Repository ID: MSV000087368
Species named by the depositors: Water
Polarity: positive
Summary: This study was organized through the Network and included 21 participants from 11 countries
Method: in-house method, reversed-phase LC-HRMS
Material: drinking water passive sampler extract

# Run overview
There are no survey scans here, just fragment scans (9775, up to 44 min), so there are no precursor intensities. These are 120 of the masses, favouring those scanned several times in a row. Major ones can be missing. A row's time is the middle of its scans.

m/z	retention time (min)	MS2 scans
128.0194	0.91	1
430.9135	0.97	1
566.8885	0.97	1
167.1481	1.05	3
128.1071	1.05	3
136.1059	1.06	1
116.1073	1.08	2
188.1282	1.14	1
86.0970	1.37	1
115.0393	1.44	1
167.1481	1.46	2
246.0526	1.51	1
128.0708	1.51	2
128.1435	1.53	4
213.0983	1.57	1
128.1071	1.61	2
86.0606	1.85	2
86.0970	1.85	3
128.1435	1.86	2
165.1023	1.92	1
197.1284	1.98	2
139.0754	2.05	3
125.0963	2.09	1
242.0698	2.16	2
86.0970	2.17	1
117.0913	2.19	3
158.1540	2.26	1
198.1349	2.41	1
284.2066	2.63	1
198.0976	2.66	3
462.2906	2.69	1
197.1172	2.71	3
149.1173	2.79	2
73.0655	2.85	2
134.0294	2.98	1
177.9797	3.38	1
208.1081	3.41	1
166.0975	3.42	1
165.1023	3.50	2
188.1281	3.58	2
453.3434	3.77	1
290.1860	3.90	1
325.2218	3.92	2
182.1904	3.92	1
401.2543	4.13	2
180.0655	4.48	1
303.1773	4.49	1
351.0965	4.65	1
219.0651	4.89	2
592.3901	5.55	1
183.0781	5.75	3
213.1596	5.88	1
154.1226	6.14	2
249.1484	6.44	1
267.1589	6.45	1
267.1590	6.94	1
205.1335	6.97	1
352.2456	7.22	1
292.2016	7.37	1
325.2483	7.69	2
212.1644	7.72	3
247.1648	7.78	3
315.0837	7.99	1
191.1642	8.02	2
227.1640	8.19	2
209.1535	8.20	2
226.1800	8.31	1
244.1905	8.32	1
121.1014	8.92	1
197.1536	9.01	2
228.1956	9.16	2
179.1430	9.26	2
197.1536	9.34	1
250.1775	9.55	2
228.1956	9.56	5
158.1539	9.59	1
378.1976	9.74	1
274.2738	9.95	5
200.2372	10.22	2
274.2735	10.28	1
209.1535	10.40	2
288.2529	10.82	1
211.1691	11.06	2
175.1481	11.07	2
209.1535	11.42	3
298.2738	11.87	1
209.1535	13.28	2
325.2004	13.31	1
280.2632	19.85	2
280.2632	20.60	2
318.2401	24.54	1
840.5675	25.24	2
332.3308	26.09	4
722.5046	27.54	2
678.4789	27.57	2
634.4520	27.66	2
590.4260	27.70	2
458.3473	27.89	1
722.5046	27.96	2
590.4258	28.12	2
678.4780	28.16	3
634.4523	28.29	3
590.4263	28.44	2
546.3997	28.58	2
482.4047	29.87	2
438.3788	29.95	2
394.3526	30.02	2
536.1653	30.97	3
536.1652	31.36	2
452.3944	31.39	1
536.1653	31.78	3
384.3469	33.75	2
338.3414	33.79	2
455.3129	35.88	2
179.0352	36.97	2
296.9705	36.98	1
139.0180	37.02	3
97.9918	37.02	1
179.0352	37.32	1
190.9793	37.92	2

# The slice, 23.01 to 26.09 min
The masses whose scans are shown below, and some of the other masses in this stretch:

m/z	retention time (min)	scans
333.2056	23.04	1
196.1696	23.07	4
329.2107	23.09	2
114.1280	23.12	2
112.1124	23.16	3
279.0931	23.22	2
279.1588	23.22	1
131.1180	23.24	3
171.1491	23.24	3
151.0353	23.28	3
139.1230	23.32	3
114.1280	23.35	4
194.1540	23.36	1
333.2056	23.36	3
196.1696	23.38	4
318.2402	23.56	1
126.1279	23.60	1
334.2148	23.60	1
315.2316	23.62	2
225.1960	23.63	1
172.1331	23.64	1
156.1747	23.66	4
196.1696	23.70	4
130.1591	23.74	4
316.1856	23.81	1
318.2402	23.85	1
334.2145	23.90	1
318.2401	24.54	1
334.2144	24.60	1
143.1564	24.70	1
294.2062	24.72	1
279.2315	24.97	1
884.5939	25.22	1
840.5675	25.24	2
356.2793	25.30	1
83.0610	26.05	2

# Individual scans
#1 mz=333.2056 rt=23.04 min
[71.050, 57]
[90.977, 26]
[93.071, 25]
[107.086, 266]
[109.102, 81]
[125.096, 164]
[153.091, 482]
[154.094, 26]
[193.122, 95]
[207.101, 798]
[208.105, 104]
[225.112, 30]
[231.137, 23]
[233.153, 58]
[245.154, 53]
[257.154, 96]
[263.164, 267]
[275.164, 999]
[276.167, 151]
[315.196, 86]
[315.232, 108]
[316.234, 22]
[M+H]+ of C20H28O4; a weak lead is Cannabichromanon, CCCCCc1cc(O)c2c(c1)OC(C)(C)C(CCC(C)=O)C2=O or something close to it.
Possible structures for C20H28O4 [M+H]+ (probability): 0.47 Cannabichromanon, CCCCCc1cc(O)c2c(c1)OC(C)(C)C(CCC(C)=O)C2=O; 0.53 something else
Peaks: 315.196 C20H27O3+ (H2O lost); 275.164 C17H23O3+ (C3H6O lost); 263.164 C16H23O3+ (C4H6O lost); 257.154 C17H21O2+ (C3H8O2 lost); 245.154 C16H21O2+ (C4H8O2 lost); 233.153 C15H21O2+; 207.101 C12H15O3+; 193.122 C12H17O2+; 153.091 C9H13O2+; 125.096 C8H13O+; 109.102 C8H13+; 107.086 C8H11+; 71.050 C4H7O+

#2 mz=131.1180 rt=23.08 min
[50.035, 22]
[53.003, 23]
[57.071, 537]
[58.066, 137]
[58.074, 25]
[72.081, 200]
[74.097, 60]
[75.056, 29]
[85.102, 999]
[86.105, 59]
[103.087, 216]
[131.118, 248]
C6H15N2O+; most likely C6H14N2O as [M+H]+. No structure assigned.
Possible structures for C6H14N2O [M+H]+ (probability): 0.31 N-butyl-N-ethylnitrous amide, CCCCN(CC)N=O; 0.69 something else
Peaks: 131.118 precursor; 103.087 C4H11N2O+ (C2H4 lost); 74.097 C4H12N+ (C2H3NO lost); 72.081 C4H10N+ (C2H5NO lost); 58.066 C3H8N+ (C3H7NO lost); 57.071 C4H9+ (C2H6N2O lost)

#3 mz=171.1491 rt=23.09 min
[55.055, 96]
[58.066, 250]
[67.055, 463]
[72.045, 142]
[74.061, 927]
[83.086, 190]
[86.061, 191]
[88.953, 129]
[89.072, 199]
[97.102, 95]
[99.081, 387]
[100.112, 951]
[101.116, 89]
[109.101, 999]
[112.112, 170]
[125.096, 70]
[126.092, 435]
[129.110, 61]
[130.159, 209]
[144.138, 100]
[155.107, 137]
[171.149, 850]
C9H19N2O+; most likely C9H18N2O as [M+H]+. No structure assigned.
Peaks: 171.149 precursor; 144.138 C8H18NO+ (HCN lost); 126.092 C7H12NO+ (C2H7N lost); 125.096 C8H13O+ (CH6N2 lost); 112.112 C7H14N+ (C2H5NO lost); 109.101 C8H13+ (CH6N2O lost); 100.112 C6H14N+ (C3H5NO lost); 99.081 C6H11O+ (C3H8N2 lost); 97.102 C7H13+ (C2H6N2O lost); 89.072 C3H9N2O+ (C6H10 lost); 86.061 C4H8NO+ (C5H11N lost); 83.086 C6H11+ (C3H8N2O lost); 74.061 C3H8NO+ (C6H11N lost); 72.045 C3H6NO+ (C6H13N lost); 67.055 C5H7+; 58.066 C3H8N+; 55.055 C4H7+

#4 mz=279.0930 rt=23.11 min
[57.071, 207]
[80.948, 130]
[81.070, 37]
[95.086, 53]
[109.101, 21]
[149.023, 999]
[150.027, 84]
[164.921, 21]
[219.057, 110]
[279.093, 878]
Ion formula probably C18H16OP+. Some main peaks are unassigned, so the spectrum may be mixed.

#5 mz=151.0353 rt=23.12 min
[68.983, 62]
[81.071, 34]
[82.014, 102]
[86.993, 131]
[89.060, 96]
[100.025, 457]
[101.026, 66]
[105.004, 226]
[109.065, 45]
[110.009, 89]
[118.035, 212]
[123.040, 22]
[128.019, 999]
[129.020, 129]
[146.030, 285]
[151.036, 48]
Probably not a sample metabolite as such: magnesium adduct ion, MgC5H7N2O2+.

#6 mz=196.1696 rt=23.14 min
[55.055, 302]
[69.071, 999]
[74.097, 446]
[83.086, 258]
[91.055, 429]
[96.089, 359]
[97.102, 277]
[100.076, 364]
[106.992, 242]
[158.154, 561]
Ion formula C12H22NO+; adduct and structure open. A better scan would help confirm this.
Possible structures for C12H21NO [M+H]+ (probability): 0.07 N-prop-2-ynylnonanamide, C#CCNC(=O)CCCCCCCC; 0.04 C=CCCCCCCC(=O)NC1CC1 (in silico); 0.03 undecanoyl cyanide, CCCCCCCCCCC(=O)C#N; 0.86 something else
Peaks: 158.154 C9H20NO+ (C3H2 lost); 100.076 C5H10NO+ (C7H12 lost); 97.102 C7H13+ (C5H9NO lost); 91.055 C7H7+; 83.086 C6H11+; 74.097 C4H12N+; 69.071 C5H9+; 55.055 C4H7+

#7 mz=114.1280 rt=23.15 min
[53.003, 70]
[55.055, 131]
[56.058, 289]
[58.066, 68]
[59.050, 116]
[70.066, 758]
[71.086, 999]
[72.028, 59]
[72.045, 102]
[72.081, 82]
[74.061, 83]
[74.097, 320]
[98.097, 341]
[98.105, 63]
Ion formula probably C7H16N+.
Peaks: 98.097 C6H12N+ (CH4 lost); 74.097 C4H12N+ (C3H4 lost); 72.081 C4H10N+ (C3H6 lost); 71.086 C5H11+ (C2H5N lost); 70.066 C4H8N+ (C3H8 lost); 55.055 C4H7+ (C3H9N lost)

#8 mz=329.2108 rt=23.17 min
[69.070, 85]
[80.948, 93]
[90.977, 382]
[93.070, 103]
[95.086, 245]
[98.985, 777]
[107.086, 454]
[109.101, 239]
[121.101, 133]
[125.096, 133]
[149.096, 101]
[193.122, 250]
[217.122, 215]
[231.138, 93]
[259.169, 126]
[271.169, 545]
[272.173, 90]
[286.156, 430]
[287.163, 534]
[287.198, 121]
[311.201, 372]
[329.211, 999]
C21H29O3+; most likely C21H28O3 as [M+H]+. No structure assigned. Class: Benzopyrans.
Possible structures for C21H28O3 [M+H]+ (probability): 0.08 CCCCCc1cc(O)c2c(c1)OC(C)(C)C1=C2C(=O)C(C)CC1; 0.08 CCCCCc1cc(O)c2c(c1)OC(C)(C)C1=C2CC(C)CC1=O; 0.84 something else
Peaks: 329.211 precursor; 311.201 C21H27O2+ (H2O lost); 287.163 C18H23O3+ (C3H6 lost); 286.156 C18H22O3+•; 271.169 C18H23O2+ (C3H6O lost); 259.169 C17H23O2+ (C4H6O lost); 231.138 C15H19O2+ (C6H10O lost); 217.122 C14H17O2+; 193.122 C12H17O2+; 149.096 C10H13O+; 125.096 C8H13O+; 121.101 C9H13+; 109.101 C8H13+; 107.086 C8H11+; 95.086 C7H11+; 93.070 C7H9+; 69.070 C5H9+

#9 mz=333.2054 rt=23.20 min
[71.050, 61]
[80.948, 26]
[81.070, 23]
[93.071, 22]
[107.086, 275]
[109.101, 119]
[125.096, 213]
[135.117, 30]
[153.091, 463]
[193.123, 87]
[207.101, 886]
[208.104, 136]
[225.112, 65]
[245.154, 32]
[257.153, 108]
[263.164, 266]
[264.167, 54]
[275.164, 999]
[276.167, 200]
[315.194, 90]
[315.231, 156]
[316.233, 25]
[M+H]+ of C20H28O4; a weak lead is Cannabichromanon, CCCCCc1cc(O)c2c(c1)OC(C)(C)C(CCC(C)=O)C2=O or something close to it. Class: Benzopyrans.
Possible structures for C20H28O4 [M+H]+ (probability): 0.47 Cannabichromanon, CCCCCc1cc(O)c2c(c1)OC(C)(C)C(CCC(C)=O)C2=O; 0.53 something else
Peaks: 275.164 C17H23O3+ (C3H6O lost); 263.164 C16H23O3+ (C4H6O lost); 257.153 C17H21O2+ (C3H8O2 lost); 225.112 C12H17O4+; 207.101 C12H15O3+; 193.123 C12H17O2+; 153.091 C9H13O2+; 125.096 C8H13O+; 109.101 C8H13+; 107.086 C8H11+; 71.050 C4H7O+

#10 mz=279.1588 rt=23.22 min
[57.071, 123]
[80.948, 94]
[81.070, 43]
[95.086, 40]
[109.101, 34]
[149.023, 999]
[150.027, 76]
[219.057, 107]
C16H23O4+; most likely C16H22O4 as [M+H]+. No structure assigned.
Peaks: 149.023 C8H5O3+; 95.086 C7H11+; 81.070 C6H9+; 57.071 C4H9+

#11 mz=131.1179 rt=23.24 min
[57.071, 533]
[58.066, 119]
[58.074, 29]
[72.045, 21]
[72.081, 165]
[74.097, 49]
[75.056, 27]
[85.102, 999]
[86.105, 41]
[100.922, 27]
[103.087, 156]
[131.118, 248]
C6H15N2O+; most likely C6H14N2O as [M+H]+. No structure assigned.

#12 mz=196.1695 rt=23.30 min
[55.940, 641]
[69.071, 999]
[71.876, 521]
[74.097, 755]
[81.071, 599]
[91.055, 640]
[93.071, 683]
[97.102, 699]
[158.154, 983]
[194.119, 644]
Ion formula probably C12H22NO+.
Possible structures for C12H21NO [M+H]+ (probability): 0.10 1-azacyclotridec-3-en-2-one, O=C1C=CCCCCCCCCCN1; 0.08 Cornifronin A, CCCCC(C)C=C(C)C=CC(N)=O; 0.07 3-ethyl-N-methyl-2-oxatricyclo[3.3.1.13,7]decan-1-amine, CCC12CC3CC(C1)CC(NC)(C3)O2; 0.06 N-[2-(4-methylcyclohex-3-en-1-yl)propan-2-yl]acetamide, CC(=O)NC(C)(C)C1CC=C(C)CC1; 0.03 1,3-dimethyl-2-oxatricyclo[5.3.1.03,8]undecan-9-amine, CC12CC(N)C3C(CCCC3(C)O1)C2; 0.66 something else
Peaks: 158.154 C9H20NO+ (C3H2 lost); 97.102 C7H13+ (C5H9NO lost); 93.071 C7H9+; 91.055 C7H7+; 74.097 C4H12N+; 69.071 C5H9+

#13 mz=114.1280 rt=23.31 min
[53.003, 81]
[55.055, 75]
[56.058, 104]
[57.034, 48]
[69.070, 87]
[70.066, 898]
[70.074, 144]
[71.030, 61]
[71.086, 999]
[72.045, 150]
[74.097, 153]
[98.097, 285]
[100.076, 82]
Ion formula probably C7H16N+.
Peaks: 98.097 C6H12N+ (CH4 lost); 74.097 C4H12N+ (C3H4 lost); 71.086 C5H11+ (C2H5N lost); 70.066 C4H8N+ (C3H8 lost); 69.070 C5H9+ (C2H7N lost); 55.055 C4H7+ (C3H9N lost)

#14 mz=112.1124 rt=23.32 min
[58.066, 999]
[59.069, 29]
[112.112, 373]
Ion formula probably C7H14N+. This spectrum alone may not be enough to confirm it.
Possible structures for C7H14N [M]+ (probability): 0.26 1,1-dimethyl-3,6-dihydro-2H-pyridin-1-ium, C[N+]1(C)CC=CCC1; 0.74 something else
Peaks: 112.112 precursor; 58.066 C3H8N+ (C4H6 lost)

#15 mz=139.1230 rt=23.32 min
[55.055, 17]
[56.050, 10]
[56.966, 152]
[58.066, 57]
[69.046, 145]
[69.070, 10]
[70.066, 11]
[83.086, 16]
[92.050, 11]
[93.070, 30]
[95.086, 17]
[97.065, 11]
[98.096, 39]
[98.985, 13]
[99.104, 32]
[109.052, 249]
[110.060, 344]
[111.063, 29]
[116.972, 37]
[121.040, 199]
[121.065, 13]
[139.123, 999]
Ion formula probably C8H15N2+. This spectrum alone may not be enough to confirm it.

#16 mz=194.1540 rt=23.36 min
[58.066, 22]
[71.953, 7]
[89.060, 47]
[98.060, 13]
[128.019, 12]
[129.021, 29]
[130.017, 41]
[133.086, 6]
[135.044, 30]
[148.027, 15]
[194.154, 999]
Ion formula probably C12H20NO+. This spectrum alone may not be enough to confirm it.

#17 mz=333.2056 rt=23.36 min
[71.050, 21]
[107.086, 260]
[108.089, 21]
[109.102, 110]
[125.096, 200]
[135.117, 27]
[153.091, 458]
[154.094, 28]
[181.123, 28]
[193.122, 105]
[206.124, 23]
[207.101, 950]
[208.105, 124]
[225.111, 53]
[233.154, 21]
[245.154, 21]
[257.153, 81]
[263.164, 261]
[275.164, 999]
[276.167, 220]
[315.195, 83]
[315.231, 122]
[M+H]+ of C20H28O4; a weak lead is Cannabichromanon, CCCCCc1cc(O)c2c(c1)OC(C)(C)C(CCC(C)=O)C2=O or something close to it.
Possible structures for C20H28O4 [M+H]+ (probability): 0.47 Cannabichromanon, CCCCCc1cc(O)c2c(c1)OC(C)(C)C(CCC(C)=O)C2=O; 0.53 something else
Peaks: 315.195 C20H27O3+ (H2O lost); 275.164 C17H23O3+ (C3H6O lost); 263.164 C16H23O3+ (C4H6O lost); 257.153 C17H21O2+ (C3H8O2 lost); 207.101 C12H15O3+; 193.122 C12H17O2+; 153.091 C9H13O2+; 125.096 C8H13O+; 109.102 C8H13+; 107.086 C8H11+

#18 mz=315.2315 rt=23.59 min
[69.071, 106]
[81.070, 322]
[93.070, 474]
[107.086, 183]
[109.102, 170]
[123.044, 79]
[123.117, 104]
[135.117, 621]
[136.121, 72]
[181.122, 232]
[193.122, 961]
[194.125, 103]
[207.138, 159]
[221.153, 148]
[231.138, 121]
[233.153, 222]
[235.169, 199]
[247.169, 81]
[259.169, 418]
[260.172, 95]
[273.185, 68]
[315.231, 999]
C21H31O2+; most likely C21H30O2 as [M+H]+. No structure assigned.
Possible structures for C21H30O2 [M+H]+ (probability): 0.21 delta9-Tetrahydrocannabinol, CCCCCc1cc(O)c2c(c1)OC(C)(C)C1CCC(C)=CC21; 0.19 Cannabidiol, C=C(C)C1CCC(C)=CC1c1c(O)cc(CCCCC)cc1O; 0.04 Isotetrahydrocannabinol, C=C(C)C1CCC2(C)CC1c1c(O)cc(CCCCC)cc1O2; 0.04 C=C(C)C1CCC=C(C)C1c1c(O)cc(CCCCC)cc1O; 0.04 CC=CC1CCC(C)=CC1c1c(O)cc(CCCCC)cc1O; 0.48 something else
Peaks: 315.231 precursor; 273.185 C18H25O2+ (C3H6 lost); 259.169 C17H23O2+ (C4H8 lost); 247.169 C16H23O2+ (C5H8 lost); 235.169 C15H23O2+ (C6H8 lost); 233.153 C15H21O2+ (C6H10 lost); 231.138 C15H19O2+ (C6H12 lost); 221.153 C14H21O2+ (C7H10 lost); 207.138 C13H19O2+; 193.122 C12H17O2+; 181.122 C11H17O2+; 135.117 C10H15+; 123.117 C9H15+; 123.044 C7H7O2+; 109.102 C8H13+; 107.086 C8H11+; 93.070 C7H9+; 81.070 C6H9+; 69.071 C5H9+

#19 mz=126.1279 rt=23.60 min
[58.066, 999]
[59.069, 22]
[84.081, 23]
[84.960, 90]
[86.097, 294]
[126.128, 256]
Ion formula C8H16N+; adduct and structure open. May be an in-source fragment.
Peaks: 126.128 precursor; 86.097 C5H12N+ (C3H4 lost); 58.066 C3H8N+ (C5H8 lost)

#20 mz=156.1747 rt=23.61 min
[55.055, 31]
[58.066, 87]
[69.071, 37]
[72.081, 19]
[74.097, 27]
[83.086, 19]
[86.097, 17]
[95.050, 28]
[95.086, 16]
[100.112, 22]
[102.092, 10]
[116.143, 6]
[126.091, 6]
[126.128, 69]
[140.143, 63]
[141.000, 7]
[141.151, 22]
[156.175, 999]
Ion formula C10H22N+; adduct and structure open.
Possible structures for C10H22N [M]+ (probability): 0.10 1,1,4,4-tetramethylazepan-1-ium, CC1(C)CCC[N+](C)(C)CC1; 0.04 1,1,2,2,3,3-hexamethylpyrrolidin-1-ium, CC1(C)CC[N+](C)(C)C1(C)C; 0.86 something else
Peaks: 156.175 precursor; 140.143 C9H18N+ (CH4 lost); 126.128 C8H16N+ (C2H6 lost); 116.143 C7H18N+ (C3H4 lost); 100.112 C6H14N+ (C4H8 lost); 86.097 C5H12N+ (C5H10 lost); 83.086 C6H11+ (C4H11N lost); 74.097 C4H12N+ (C6H10 lost); 72.081 C4H10N+ (C6H12 lost); 69.071 C5H9+ (C5H13N lost); 58.066 C3H8N+ (C7H14 lost); 55.055 C4H7+

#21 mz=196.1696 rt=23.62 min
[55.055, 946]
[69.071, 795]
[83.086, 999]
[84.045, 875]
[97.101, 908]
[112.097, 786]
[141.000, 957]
Ion formula C12H22NO+; adduct and structure open.
Possible structures for C12H21NO [M+H]+ (probability): 0.10 11-isocyanatoundec-1-ene, C=CCCCCCCCCCN=C=O; 0.90 something else
Peaks: 97.101 C7H13+ (C5H9NO lost); 84.045 C4H6NO+; 83.086 C6H11+; 69.071 C5H9+; 55.055 C4H7+

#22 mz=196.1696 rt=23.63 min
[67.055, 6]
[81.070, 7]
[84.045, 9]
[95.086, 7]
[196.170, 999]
Ion formula C12H22NO+; adduct and structure open.
Possible structures for C12H21NO [M+H]+ (probability): 0.07 N-prop-2-ynylnonanamide, C#CCNC(=O)CCCCCCCC; 0.05 CCCCCC=CCC1CCC(=O)N1 (in silico); 0.88 something else
Peaks: 196.170 precursor; 95.086 C7H11+; 84.045 C4H6NO+; 81.070 C6H9+; 67.055 C5H7+

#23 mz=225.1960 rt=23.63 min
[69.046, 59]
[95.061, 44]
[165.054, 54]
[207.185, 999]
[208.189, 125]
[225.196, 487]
C13H25N2O+; most likely C13H24N2O as [M+H]+. No structure assigned.
Possible structures for C13H24N2O [M+H]+ (probability): 0.36 1-(1H-imidazol-2-yl)decan-1-ol, CCCCCCCCCC(O)c1ncc[nH]1; 0.12 1-(1H-imidazol-2-yl)decan-2-ol, CCCCCCCCC(O)Cc1ncc[nH]1; 0.04 CCCCCCCCCC(O)c1cnc[nH]1 (in silico); 0.48 something else
Peaks: 225.196 precursor; 207.185 C13H23N2+ (H2O lost); 95.061 C5H7N2+; 69.046 C3H5N2+

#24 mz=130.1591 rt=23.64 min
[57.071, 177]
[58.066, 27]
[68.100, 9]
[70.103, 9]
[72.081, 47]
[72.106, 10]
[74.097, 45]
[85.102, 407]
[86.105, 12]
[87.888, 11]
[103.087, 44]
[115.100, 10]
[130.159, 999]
Ion formula C8H20N+; adduct and structure open.
Peaks: 130.159 precursor; 85.102 C6H13+ (C2H7N lost); 74.097 C4H12N+ (C4H8 lost); 72.081 C4H10N+ (C4H10 lost); 58.066 C3H8N+ (C5H12 lost); 57.071 C4H9+ (C4H11N lost)

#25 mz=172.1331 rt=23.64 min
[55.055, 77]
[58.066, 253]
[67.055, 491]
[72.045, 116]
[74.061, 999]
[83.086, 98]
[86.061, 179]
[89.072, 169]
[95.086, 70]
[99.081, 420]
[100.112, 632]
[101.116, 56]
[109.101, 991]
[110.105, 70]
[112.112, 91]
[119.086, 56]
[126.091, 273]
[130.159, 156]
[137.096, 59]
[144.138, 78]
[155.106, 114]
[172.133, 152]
Ion formula C9H18NO2+; adduct and structure open.
Peaks: 172.133 precursor; 155.106 C9H15O2+ (NH3 lost); 137.096 C9H13O+ (H2O + NH3 lost); 119.086 C9H11+ (2 H2O + NH3 lost); 109.101 C8H13+ (CH5NO2 lost); 99.081 C6H11O+ (C3H7NO lost); 95.086 C7H11+ (C2H7NO2 lost); 83.086 C6H11+ (C3H7NO2 lost); 67.055 C5H7+; 55.055 C4H7+

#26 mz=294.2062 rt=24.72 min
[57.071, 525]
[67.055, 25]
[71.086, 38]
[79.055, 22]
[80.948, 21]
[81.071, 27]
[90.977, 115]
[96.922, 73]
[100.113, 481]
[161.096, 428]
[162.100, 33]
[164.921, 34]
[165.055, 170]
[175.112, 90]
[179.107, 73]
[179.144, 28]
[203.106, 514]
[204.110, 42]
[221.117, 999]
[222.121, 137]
Ion formula C17H28NO3+; adduct and structure open.
Peaks: 221.117 C13H17O3+ (C4H11N lost); 179.107 C11H15O2+; 175.112 C12H15O+; 165.055 C9H9O3+; 161.096 C11H13O+; 100.113 C6H14N+; 57.071 C4H9+

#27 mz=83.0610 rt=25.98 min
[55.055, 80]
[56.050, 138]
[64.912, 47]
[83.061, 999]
Ion formula probably C4H7N2+.
Possible structures for C4H6N2 [M+H]+ (probability): 0.07 Fomepizole, Cc1cn[nH]c1; 0.06 1-Methylimidazole, Cn1ccnc1; 0.05 4-methylimidazole, Cc1cnc[nH]1; 0.82 something else
Peaks: 83.061 precursor; 56.050 C3H6N+ (HCN lost)

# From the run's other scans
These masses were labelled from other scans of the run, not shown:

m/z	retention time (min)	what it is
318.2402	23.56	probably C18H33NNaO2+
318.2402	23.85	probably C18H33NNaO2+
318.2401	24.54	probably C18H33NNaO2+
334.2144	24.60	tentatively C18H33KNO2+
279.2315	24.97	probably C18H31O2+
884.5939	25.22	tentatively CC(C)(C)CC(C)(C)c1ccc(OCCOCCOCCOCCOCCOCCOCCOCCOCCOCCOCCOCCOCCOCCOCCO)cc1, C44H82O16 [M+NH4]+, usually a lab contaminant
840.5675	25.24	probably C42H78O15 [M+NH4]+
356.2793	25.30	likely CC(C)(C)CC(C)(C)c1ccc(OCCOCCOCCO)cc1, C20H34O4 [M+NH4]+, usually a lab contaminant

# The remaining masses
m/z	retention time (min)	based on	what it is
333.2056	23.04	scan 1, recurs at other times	tentatively Cannabichromanon or an isomer, C20H28O4 [M+H]+ (perhaps background, or a peak's tail)
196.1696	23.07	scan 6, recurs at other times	probably C12H22NO+ (perhaps background, or a peak's tail)
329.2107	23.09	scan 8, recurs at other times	probably C21H28O3 [M+H]+ (perhaps background, or a peak's tail)
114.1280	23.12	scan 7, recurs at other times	tentatively C7H16N+ (perhaps background, or a peak's tail)
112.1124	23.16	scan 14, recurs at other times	tentatively C7H14N+ (perhaps background, or a peak's tail)
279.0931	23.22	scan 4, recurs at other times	tentatively C18H16OP+ (the spectrum may be mixed) (perhaps background, or a peak's tail)
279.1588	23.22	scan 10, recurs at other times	probably C16H22O4 [M+H]+ (perhaps background, or a peak's tail)
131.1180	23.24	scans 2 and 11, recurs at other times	probably C6H14N2O [M+H]+ (perhaps background, or a peak's tail)
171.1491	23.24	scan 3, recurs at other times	probably C9H18N2O [M+H]+ (perhaps background, or a peak's tail)
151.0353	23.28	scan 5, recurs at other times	probably a magnesium adduct ion (perhaps background, or a peak's tail)
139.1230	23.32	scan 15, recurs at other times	tentatively C8H15N2+ (perhaps background, or a peak's tail)
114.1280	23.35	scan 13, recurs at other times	tentatively C7H16N+ (perhaps background, or a peak's tail)
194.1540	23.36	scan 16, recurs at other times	tentatively C12H20NO+ (perhaps background, or a peak's tail)
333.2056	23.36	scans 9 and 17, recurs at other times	tentatively Cannabichromanon or an isomer, C20H28O4 [M+H]+ (perhaps background, or a peak's tail)
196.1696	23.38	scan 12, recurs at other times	tentatively C12H22NO+ (perhaps background, or a peak's tail)
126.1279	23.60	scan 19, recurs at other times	probably C8H16N+ (perhaps background, or a peak's tail)
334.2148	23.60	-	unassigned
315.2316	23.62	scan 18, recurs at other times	probably C21H30O2 [M+H]+ (perhaps background, or a peak's tail)
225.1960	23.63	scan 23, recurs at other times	probably C13H24N2O [M+H]+ (perhaps background, or a peak's tail)
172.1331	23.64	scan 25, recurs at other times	C9H18NO2+ (perhaps background, or a peak's tail)
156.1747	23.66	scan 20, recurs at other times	C10H22N+ (perhaps background, or a peak's tail)
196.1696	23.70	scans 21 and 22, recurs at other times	C12H22NO+ (perhaps background, or a peak's tail)
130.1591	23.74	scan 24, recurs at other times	C8H20N+ (perhaps background, or a peak's tail)
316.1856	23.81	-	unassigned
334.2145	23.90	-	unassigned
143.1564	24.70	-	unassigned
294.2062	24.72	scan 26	C17H28NO3+
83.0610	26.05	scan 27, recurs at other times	tentatively C4H7N2+ (perhaps background, or a peak's tail)